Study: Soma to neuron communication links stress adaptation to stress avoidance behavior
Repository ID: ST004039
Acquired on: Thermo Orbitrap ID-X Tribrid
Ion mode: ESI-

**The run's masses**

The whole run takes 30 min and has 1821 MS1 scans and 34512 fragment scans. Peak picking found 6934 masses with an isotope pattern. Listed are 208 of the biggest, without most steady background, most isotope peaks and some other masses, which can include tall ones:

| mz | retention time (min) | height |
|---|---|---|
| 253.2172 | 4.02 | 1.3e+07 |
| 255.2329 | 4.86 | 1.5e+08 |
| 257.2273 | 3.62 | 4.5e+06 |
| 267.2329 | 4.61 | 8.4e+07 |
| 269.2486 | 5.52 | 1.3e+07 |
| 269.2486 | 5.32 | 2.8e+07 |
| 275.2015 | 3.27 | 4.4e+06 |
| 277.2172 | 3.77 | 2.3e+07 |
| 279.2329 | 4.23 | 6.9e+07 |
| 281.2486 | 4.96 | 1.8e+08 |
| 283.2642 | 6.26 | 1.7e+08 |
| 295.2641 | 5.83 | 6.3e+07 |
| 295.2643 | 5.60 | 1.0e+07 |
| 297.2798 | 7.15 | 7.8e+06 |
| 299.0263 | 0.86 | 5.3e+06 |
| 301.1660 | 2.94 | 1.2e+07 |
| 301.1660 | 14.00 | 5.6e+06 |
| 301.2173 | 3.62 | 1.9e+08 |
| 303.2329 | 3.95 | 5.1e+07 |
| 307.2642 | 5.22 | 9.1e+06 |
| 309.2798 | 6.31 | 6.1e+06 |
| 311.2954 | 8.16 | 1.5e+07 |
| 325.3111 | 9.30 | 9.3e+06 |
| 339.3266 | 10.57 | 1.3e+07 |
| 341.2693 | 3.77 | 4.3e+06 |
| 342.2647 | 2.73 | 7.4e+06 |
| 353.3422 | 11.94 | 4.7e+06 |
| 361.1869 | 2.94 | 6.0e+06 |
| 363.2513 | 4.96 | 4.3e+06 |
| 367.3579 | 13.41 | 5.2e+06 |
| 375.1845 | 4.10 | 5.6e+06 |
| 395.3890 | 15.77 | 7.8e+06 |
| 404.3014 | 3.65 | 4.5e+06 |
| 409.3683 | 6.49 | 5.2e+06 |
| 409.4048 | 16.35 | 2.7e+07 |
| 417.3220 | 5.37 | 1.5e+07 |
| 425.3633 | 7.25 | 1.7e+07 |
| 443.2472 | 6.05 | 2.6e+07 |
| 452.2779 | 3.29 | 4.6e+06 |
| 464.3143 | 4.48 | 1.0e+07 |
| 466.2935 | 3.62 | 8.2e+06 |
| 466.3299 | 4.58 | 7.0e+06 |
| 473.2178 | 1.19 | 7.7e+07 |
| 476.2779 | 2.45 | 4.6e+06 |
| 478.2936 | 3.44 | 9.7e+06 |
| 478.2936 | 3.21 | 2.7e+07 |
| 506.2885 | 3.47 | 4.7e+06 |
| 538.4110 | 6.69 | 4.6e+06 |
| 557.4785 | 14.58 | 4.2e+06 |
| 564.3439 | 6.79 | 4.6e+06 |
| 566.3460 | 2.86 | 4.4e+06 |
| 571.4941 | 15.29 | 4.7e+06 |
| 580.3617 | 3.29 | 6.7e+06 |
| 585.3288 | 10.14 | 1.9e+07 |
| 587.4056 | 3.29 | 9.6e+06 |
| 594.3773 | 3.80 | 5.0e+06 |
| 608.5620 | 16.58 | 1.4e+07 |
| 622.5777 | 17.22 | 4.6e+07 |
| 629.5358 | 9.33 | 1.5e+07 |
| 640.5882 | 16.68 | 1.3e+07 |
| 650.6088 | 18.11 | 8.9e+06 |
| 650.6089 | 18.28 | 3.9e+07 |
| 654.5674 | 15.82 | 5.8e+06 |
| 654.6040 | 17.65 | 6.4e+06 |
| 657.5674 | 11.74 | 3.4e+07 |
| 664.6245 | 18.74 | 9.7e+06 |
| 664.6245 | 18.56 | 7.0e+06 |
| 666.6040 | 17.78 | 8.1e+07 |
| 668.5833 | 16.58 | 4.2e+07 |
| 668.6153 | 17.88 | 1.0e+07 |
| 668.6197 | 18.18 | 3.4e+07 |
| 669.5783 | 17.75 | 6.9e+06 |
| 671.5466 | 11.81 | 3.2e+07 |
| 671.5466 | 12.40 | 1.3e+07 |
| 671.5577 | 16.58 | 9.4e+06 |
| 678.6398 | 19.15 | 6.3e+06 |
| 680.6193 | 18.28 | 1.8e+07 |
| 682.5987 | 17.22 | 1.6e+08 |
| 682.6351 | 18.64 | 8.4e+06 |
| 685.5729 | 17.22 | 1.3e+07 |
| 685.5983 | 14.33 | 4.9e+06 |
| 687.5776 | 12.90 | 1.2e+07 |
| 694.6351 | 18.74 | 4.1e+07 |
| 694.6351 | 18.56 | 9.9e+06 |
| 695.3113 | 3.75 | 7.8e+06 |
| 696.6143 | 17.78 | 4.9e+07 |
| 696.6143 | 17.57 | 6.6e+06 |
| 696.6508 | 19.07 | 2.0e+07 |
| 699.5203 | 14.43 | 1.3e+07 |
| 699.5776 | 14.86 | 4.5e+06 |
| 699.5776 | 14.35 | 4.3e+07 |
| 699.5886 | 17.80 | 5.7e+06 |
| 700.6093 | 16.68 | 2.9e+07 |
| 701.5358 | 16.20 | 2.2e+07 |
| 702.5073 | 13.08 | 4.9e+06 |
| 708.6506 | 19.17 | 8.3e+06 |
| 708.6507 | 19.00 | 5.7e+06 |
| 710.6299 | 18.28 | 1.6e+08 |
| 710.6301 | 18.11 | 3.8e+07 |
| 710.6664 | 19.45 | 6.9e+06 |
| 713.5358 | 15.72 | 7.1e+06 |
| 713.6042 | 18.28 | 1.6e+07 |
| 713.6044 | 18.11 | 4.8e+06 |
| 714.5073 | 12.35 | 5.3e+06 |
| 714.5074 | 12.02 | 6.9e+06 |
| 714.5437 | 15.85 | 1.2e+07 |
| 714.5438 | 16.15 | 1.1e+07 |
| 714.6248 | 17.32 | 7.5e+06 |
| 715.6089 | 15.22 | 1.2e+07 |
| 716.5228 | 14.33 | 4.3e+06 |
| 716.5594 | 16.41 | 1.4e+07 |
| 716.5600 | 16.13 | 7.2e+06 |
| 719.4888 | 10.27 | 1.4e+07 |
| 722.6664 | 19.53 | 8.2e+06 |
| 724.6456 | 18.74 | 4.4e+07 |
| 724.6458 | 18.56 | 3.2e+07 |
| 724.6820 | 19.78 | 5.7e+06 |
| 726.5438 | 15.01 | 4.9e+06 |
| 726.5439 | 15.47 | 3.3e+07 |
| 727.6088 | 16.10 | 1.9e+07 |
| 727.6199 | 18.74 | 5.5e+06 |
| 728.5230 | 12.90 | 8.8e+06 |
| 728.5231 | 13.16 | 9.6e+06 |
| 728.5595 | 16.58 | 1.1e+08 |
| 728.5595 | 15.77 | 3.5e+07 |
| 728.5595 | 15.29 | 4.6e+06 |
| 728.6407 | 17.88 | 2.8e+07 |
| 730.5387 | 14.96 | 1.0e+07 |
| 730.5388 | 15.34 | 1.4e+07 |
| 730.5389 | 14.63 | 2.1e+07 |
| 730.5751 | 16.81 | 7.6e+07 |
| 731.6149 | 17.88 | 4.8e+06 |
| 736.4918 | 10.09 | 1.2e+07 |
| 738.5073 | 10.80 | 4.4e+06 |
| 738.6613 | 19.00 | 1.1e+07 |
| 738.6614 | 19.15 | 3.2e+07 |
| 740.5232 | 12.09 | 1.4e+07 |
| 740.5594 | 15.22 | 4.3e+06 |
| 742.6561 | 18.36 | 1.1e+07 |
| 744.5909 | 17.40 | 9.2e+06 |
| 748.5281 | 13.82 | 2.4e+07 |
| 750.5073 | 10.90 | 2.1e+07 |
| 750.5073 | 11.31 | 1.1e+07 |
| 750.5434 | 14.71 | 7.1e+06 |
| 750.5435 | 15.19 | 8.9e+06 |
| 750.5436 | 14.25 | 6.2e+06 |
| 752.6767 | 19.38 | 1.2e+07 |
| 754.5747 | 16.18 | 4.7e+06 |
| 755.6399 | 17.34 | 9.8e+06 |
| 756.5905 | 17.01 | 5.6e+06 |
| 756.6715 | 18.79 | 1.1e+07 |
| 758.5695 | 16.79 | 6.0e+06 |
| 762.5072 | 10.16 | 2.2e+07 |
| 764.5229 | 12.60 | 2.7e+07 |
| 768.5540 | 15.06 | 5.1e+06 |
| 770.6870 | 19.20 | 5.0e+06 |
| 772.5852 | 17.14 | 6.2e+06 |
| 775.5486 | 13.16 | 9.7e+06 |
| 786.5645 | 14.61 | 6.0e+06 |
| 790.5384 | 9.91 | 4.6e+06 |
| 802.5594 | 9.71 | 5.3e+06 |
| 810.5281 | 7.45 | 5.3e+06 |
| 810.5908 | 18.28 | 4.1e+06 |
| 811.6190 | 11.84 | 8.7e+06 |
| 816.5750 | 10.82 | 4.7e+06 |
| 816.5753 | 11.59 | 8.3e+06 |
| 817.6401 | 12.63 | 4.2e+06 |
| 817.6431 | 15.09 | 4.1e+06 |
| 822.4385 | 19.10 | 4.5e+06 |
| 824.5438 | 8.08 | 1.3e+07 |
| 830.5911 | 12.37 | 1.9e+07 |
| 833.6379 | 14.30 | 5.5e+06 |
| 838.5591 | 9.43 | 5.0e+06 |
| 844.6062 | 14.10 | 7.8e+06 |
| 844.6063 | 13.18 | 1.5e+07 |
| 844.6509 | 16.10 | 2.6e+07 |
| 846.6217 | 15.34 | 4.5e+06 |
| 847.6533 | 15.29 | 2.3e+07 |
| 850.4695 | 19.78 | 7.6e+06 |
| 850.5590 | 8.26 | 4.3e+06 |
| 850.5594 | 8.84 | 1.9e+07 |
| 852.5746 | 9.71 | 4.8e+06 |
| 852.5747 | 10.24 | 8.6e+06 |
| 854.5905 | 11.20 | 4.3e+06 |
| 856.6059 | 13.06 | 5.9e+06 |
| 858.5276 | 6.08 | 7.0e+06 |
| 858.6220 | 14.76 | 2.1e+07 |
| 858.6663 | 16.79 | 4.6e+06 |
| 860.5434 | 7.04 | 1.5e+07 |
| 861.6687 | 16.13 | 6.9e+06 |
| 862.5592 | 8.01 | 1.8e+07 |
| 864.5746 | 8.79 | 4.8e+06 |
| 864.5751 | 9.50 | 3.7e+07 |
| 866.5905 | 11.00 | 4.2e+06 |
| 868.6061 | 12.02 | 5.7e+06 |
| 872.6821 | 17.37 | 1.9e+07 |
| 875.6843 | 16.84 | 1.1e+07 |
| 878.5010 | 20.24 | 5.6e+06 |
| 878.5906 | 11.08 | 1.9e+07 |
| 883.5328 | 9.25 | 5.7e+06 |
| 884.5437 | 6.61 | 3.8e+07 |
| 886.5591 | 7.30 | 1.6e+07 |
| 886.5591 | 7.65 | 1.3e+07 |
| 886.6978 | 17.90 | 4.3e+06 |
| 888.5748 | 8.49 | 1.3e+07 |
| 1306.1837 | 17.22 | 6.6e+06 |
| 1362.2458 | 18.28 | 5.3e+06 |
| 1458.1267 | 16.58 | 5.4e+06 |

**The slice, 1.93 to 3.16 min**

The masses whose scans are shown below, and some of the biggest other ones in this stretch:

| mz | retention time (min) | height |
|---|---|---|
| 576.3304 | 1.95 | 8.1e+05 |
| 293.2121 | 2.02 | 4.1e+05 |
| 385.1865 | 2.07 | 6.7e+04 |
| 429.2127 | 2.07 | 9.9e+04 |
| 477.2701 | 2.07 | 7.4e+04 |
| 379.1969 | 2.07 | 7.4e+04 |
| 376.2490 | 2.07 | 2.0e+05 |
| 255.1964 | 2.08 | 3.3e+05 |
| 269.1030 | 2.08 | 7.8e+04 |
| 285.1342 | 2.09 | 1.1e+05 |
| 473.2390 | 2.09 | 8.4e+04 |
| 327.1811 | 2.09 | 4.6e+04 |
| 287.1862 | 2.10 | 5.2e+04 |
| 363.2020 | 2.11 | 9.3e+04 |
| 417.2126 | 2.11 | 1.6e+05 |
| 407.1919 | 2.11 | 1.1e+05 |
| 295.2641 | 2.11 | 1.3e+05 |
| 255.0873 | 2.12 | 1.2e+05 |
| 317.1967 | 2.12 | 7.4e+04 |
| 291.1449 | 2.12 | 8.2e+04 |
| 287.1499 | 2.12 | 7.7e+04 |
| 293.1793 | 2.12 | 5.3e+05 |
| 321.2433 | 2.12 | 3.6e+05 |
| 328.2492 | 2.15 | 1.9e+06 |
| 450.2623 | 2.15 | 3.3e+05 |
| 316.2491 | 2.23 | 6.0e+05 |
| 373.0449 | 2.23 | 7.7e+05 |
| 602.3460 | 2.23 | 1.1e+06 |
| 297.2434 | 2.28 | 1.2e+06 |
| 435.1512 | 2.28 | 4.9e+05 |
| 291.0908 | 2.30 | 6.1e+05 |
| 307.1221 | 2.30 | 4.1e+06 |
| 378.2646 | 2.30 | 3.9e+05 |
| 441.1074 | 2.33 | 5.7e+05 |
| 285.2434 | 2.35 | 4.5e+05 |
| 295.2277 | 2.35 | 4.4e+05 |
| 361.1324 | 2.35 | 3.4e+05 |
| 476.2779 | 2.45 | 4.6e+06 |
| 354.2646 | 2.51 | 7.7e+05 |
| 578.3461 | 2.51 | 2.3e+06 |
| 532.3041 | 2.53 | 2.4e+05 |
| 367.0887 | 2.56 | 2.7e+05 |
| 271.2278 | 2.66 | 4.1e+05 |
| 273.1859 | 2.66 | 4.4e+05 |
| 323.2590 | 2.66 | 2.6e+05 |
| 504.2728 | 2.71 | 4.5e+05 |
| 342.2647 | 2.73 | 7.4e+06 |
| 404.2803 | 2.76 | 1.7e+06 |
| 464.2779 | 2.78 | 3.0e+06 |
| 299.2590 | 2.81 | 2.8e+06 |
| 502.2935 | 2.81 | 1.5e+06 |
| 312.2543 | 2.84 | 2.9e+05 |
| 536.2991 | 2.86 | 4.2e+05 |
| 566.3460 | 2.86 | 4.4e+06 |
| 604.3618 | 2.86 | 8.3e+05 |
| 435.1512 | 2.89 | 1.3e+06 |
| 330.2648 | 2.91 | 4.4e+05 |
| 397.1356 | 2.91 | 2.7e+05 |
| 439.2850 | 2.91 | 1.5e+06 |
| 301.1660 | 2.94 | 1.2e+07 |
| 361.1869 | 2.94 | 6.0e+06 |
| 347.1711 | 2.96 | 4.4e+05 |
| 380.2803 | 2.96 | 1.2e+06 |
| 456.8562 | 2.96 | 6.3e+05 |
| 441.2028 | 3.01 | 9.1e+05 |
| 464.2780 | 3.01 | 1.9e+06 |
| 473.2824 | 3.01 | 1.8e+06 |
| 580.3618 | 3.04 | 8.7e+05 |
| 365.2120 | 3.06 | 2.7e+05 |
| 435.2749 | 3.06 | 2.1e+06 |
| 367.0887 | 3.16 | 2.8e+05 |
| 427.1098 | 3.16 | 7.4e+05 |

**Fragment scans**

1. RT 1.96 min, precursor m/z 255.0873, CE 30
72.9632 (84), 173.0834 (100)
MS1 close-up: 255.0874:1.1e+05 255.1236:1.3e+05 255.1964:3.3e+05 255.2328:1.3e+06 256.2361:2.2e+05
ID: The ion is C12H15O6-. A better scan would help confirm this. The spectrum may be mixed.

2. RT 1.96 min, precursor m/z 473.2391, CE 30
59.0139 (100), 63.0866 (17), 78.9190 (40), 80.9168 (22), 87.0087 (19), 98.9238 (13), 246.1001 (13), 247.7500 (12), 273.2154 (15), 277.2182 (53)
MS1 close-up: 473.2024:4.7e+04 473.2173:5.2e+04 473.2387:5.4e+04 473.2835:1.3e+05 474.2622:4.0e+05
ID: Best ion formula, uncertain: C23H37O10-. Another ion of the same compound would help confirm this. Estimated probability 0.53. The spectrum may be mixed.
Assigned peaks: 59.0139: C2H3O2-; 87.0087: C3H3O3-; 277.2182: C18H29O2-

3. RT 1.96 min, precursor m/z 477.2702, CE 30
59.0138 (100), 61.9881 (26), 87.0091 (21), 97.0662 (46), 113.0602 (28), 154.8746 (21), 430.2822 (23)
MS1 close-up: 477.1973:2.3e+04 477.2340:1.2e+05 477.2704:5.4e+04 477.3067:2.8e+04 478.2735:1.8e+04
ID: Best ion formula, uncertain: C23H41O10-. Another ion of the same compound would help confirm this. Estimated probability 0.69. The spectrum may be mixed.
Assigned peaks: 59.0138: C2H3O2-; 87.0091: C3H3O3-; 97.0662: C6H9O-; 113.0602: C6H9O2-

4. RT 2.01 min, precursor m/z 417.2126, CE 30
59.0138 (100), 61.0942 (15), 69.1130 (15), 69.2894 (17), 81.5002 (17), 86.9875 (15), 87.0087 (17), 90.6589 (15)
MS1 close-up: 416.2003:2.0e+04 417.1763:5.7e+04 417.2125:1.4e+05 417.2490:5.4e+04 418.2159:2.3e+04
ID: Best ion formula, uncertain: C20H33O9-. Estimated probability 0.85.
Assigned peaks: 59.0138: C2H3O2-; 87.0087: C3H3O3-

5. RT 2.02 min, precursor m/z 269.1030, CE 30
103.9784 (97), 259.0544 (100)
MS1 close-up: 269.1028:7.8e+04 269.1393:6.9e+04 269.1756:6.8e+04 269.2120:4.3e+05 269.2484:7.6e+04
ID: Best ion formula, uncertain: C13H17O6-. A better scan would help confirm this. The spectrum may be mixed.

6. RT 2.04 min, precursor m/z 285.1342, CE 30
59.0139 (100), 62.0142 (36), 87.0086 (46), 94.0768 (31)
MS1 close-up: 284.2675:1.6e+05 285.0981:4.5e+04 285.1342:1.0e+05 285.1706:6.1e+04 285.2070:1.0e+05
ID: C14H21O6-; most likely C14H22O6 as [M-H]-. No structure assigned. Estimated probability 0.72. The spectrum may be mixed.
Assigned peaks: 59.0139: C2H3O2-; 87.0086: C3H3O3-

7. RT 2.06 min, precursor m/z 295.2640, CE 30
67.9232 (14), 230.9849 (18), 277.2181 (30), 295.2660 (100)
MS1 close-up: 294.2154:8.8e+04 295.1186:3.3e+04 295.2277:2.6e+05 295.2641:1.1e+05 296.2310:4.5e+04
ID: The ion is C19H35O2-. A better scan would help confirm this. The spectrum may be mixed.

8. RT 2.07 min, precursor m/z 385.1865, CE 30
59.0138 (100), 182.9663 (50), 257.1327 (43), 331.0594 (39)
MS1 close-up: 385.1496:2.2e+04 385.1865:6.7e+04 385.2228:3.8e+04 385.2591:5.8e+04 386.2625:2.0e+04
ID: Best ion formula, uncertain: C19H29O8-. A better scan would help confirm this. Some main peaks are unassigned, so the spectrum may be mixed. The spectrum may be mixed.

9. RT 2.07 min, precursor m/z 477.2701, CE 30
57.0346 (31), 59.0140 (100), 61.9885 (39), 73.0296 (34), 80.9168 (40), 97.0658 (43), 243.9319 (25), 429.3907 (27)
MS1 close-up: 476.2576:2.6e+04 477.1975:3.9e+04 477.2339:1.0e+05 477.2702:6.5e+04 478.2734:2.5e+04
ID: Best ion formula, uncertain: C23H41O10-. Another ion of the same compound would help confirm this. Estimated probability 0.81. The spectrum may be mixed.
Assigned peaks: 57.0346: C3H5O-; 59.0140: C2H3O2-; 73.0296: C3H5O2-; 97.0658: C6H9O-

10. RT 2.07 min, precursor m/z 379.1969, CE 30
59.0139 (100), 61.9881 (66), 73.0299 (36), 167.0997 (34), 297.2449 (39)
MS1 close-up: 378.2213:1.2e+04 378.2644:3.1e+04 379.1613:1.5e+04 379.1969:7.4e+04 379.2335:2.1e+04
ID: Best ion formula, uncertain: C17H31O9-. Some main peaks are unassigned, so the spectrum may be mixed.

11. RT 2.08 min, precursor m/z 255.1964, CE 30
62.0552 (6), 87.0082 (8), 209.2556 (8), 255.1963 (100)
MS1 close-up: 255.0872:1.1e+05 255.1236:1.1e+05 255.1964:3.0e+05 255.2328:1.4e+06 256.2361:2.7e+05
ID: Best ion formula, uncertain: C15H27O3-. The spectrum may be mixed.

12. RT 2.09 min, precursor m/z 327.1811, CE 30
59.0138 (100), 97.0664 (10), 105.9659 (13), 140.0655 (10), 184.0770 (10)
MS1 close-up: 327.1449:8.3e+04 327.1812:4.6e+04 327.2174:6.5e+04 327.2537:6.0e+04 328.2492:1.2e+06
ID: The ion is C17H27O6-. Estimated probability 0.91.
Assigned peaks: 59.0138: C2H3O2-; 97.0664: C6H9O-

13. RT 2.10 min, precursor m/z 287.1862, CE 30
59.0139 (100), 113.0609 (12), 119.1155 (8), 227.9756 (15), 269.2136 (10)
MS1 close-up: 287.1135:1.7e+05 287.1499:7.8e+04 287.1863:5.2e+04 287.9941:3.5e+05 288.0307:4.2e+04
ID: The ion is C15H27O5-. A better scan would help confirm this. Estimated probability 0.94. The spectrum may be mixed.
Assigned peaks: 59.0139: C2H3O2-; 113.0609: C6H9O2-

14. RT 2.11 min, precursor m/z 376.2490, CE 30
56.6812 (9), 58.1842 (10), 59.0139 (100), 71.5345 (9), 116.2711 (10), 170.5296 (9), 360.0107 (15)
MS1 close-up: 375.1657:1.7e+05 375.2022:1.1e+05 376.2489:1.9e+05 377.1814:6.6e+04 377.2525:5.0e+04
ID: Best ion formula, uncertain: C22H34NO4-. A better scan would help confirm this. Estimated probability 0.75.
Assigned peaks: 59.0139: C2H3O2-

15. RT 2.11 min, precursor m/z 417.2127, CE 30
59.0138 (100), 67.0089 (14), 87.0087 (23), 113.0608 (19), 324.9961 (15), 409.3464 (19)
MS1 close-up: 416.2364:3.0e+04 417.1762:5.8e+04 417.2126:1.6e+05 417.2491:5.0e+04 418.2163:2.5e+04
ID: The ion is C20H33O9-. Estimated probability 0.97.
Assigned peaks: 59.0138: C2H3O2-; 87.0087: C3H3O3-; 113.0608: C6H9O2-

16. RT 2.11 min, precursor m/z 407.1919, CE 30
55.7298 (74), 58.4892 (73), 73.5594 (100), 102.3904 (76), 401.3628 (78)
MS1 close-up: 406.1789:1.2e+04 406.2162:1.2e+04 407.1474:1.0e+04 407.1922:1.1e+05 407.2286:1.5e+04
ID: The ion is C18H31O10-. A better scan would help confirm this. Some main peaks are unassigned, so the spectrum may be mixed.

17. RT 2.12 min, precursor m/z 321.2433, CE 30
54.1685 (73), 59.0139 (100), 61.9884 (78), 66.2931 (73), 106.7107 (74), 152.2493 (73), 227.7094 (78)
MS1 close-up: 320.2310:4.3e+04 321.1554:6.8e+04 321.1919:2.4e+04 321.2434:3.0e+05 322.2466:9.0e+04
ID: Best ion formula, uncertain: C20H33O3-. Some main peaks are unassigned, so the spectrum may be mixed.

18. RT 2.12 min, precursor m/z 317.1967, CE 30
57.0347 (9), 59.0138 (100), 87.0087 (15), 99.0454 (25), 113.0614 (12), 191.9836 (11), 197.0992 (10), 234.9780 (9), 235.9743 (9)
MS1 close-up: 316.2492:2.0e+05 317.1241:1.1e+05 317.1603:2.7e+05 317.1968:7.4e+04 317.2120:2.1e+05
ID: The ion is C16H29O6-. Estimated probability 0.98.
Assigned peaks: 57.0347: C3H5O-; 59.0138: C2H3O2-; 87.0087: C3H3O3-; 99.0454: C5H7O2-; 113.0614: C6H9O2-

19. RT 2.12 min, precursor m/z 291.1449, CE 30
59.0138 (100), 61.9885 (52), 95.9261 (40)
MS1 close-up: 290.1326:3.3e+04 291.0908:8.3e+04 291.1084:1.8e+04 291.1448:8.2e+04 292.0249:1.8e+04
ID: Best ion formula, uncertain: C13H23O7-. Another ion of the same compound would help confirm this. Estimated probability 0.73. The spectrum may be mixed.
Assigned peaks: 59.0138: C2H3O2-

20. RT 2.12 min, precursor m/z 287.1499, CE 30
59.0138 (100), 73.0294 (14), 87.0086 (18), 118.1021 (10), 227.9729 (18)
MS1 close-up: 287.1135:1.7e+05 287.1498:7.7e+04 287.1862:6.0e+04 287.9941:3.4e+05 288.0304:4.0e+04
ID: Best ion formula, uncertain: C14H23O6-. Estimated probability 0.62. The spectrum may be mixed.
Assigned peaks: 59.0138: C2H3O2-; 73.0294: C3H5O2-; 87.0086: C3H3O3-

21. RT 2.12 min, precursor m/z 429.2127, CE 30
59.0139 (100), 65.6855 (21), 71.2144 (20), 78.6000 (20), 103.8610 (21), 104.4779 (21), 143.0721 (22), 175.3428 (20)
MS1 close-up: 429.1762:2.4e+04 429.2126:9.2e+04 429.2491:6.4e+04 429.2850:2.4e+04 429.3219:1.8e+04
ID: Best ion formula, uncertain: C21H33O9-. A better scan would help confirm this. Some main peaks are unassigned, so the spectrum may be mixed. The spectrum may be mixed.

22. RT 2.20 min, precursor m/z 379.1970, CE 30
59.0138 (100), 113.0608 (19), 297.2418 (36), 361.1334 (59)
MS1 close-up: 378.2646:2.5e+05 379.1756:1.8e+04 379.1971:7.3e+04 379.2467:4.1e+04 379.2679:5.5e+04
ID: Best ion formula, uncertain: C17H31O9-. A better scan would help confirm this. Estimated probability 0.86. The spectrum may be mixed.
Assigned peaks: 59.0138: C2H3O2-; 113.0608: C6H9O2-

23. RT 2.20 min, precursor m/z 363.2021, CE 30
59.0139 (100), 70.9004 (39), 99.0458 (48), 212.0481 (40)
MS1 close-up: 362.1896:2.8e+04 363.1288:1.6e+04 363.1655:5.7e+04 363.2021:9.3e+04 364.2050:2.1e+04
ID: The ion is C17H31O8-. Estimated probability 0.97.
Assigned peaks: 59.0139: C2H3O2-; 99.0458: C5H7O2-

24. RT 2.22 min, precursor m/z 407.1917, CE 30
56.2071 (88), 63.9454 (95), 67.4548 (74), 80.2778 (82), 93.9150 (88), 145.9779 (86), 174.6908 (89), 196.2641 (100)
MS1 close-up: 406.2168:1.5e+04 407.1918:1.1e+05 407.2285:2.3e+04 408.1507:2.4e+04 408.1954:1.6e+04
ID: Best ion formula, uncertain: C18H31O10-. A better scan would help confirm this. Some main peaks are unassigned, so the spectrum may be mixed.

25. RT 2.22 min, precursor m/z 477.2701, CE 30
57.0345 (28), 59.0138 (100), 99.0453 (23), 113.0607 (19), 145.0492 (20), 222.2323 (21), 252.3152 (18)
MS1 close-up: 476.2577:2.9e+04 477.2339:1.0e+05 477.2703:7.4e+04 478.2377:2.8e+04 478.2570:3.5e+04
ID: Best ion formula, uncertain: C23H41O10-. Another ion of the same compound would help confirm this. Estimated probability 0.65. The spectrum may be mixed.
Assigned peaks: 57.0345: C3H5O-; 59.0138: C2H3O2-; 99.0453: C5H7O2-; 113.0607: C6H9O2-

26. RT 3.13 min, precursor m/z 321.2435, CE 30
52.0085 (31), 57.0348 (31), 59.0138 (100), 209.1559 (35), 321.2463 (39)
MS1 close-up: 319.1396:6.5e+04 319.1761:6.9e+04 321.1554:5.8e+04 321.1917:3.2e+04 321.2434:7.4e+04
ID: C20H33O3-; most likely C20H34O3 as [M-H]-. No structure assigned. Estimated probability 0.72. The spectrum may be mixed.
Assigned peaks: 57.0348: C3H5O-; 59.0138: C2H3O2-; 321.2463: precursor

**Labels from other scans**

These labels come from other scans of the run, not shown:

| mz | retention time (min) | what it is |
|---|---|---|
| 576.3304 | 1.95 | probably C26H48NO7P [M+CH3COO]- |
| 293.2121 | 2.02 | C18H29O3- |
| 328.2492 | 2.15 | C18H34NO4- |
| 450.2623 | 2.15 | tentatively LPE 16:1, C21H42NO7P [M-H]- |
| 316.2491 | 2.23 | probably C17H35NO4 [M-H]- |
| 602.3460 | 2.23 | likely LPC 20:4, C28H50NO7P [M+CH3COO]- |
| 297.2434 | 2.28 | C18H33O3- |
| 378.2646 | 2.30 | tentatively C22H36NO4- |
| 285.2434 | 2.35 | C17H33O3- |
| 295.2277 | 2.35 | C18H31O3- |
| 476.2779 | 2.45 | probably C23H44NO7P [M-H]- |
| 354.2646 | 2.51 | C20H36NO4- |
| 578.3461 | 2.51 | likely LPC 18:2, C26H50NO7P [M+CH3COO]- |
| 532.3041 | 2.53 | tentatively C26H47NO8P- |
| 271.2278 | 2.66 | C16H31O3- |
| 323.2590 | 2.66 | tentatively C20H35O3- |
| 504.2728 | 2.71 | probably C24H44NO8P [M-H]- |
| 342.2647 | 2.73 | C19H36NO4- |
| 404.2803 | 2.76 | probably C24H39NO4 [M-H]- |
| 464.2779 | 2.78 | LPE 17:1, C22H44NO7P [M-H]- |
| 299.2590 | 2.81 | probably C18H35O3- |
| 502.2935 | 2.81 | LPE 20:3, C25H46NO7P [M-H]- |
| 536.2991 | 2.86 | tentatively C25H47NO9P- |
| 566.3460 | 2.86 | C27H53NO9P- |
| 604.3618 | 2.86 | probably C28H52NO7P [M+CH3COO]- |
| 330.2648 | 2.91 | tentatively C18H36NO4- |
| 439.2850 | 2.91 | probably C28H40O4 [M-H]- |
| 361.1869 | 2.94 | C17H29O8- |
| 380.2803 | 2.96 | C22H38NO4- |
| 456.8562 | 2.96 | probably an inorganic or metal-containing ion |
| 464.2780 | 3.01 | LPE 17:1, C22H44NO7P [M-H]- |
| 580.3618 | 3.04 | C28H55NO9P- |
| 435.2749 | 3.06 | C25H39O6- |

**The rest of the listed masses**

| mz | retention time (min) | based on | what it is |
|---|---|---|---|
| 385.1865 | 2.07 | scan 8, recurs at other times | tentatively C19H29O8- (the spectrum may be mixed) (perhaps background, or a peak's tail) |
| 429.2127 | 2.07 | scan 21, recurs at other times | tentatively C21H33O9- (the spectrum may be mixed) (perhaps background, or a peak's tail) |
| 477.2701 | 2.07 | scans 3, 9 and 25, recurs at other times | tentatively C23H41O10- (the spectrum may be mixed) (perhaps background, or a peak's tail) |
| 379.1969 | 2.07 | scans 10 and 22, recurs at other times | tentatively C17H31O9- (the spectrum may be mixed) (perhaps background, or a peak's tail) |
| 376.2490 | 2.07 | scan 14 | tentatively C22H34NO4- |
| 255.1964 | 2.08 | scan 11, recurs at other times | tentatively C15H27O3- (the spectrum may be mixed) (perhaps background, or a peak's tail) |
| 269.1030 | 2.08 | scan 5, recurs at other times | tentatively C13H17O6- (the spectrum may be mixed) (perhaps background, or a peak's tail) |
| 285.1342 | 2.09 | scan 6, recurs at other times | probably C14H22O6 [M-H]- (the spectrum may be mixed) (perhaps background, or a peak's tail) |
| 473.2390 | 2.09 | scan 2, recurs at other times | tentatively C23H37O10- (the spectrum may be mixed) (perhaps background, or a peak's tail) |
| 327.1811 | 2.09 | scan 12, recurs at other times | C17H27O6- (perhaps background, or a peak's tail) |
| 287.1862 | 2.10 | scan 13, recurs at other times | probably C15H27O5- (the spectrum may be mixed) (perhaps background, or a peak's tail) |
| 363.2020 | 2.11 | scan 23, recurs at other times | C17H31O8- (perhaps background, or a peak's tail) |
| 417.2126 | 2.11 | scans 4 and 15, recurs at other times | tentatively C20H33O9- (perhaps background, or a peak's tail) |
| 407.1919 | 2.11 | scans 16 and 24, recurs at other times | probably C18H31O10- (the spectrum may be mixed) (perhaps background, or a peak's tail) |
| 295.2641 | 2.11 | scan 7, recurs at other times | probably C19H35O2- (the spectrum may be mixed) (perhaps background, or a peak's tail) |
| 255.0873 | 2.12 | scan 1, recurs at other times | probably C12H15O6- (the spectrum may be mixed) (perhaps background, or a peak's tail) |
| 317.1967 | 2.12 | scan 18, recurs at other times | C16H29O6- (perhaps background, or a peak's tail) |
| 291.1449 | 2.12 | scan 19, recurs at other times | tentatively C13H23O7- (the spectrum may be mixed) (perhaps background, or a peak's tail) |
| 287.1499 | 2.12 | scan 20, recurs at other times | tentatively C14H23O6- (the spectrum may be mixed) (perhaps background, or a peak's tail) |
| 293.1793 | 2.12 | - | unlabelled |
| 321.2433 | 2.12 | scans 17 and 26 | probably C20H34O3 [M-H]- (the spectrum may be mixed) |
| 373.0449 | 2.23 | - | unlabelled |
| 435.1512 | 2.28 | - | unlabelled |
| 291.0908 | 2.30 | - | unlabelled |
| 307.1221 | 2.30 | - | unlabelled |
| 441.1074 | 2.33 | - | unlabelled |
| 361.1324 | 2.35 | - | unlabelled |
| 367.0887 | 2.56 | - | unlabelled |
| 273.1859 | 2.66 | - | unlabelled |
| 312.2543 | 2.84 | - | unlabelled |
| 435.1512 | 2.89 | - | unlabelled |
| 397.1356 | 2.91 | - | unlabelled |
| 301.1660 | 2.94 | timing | probably [M-H]- of the molecule that gives 361.1869 (C15H26O6) |
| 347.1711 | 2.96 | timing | probably [M+HCOO]- of the molecule that gives 361.1869 (C15H26O6) |
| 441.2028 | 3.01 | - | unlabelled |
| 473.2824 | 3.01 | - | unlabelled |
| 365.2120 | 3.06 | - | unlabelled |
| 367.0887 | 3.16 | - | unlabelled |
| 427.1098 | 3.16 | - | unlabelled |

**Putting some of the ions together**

- At 2.94 min, 3 masses probably come from one molecule, C15H26O6: 361.1869 [M+CH3COO]-, 301.1660 [M-H]- and 347.1711 [M+HCOO]-.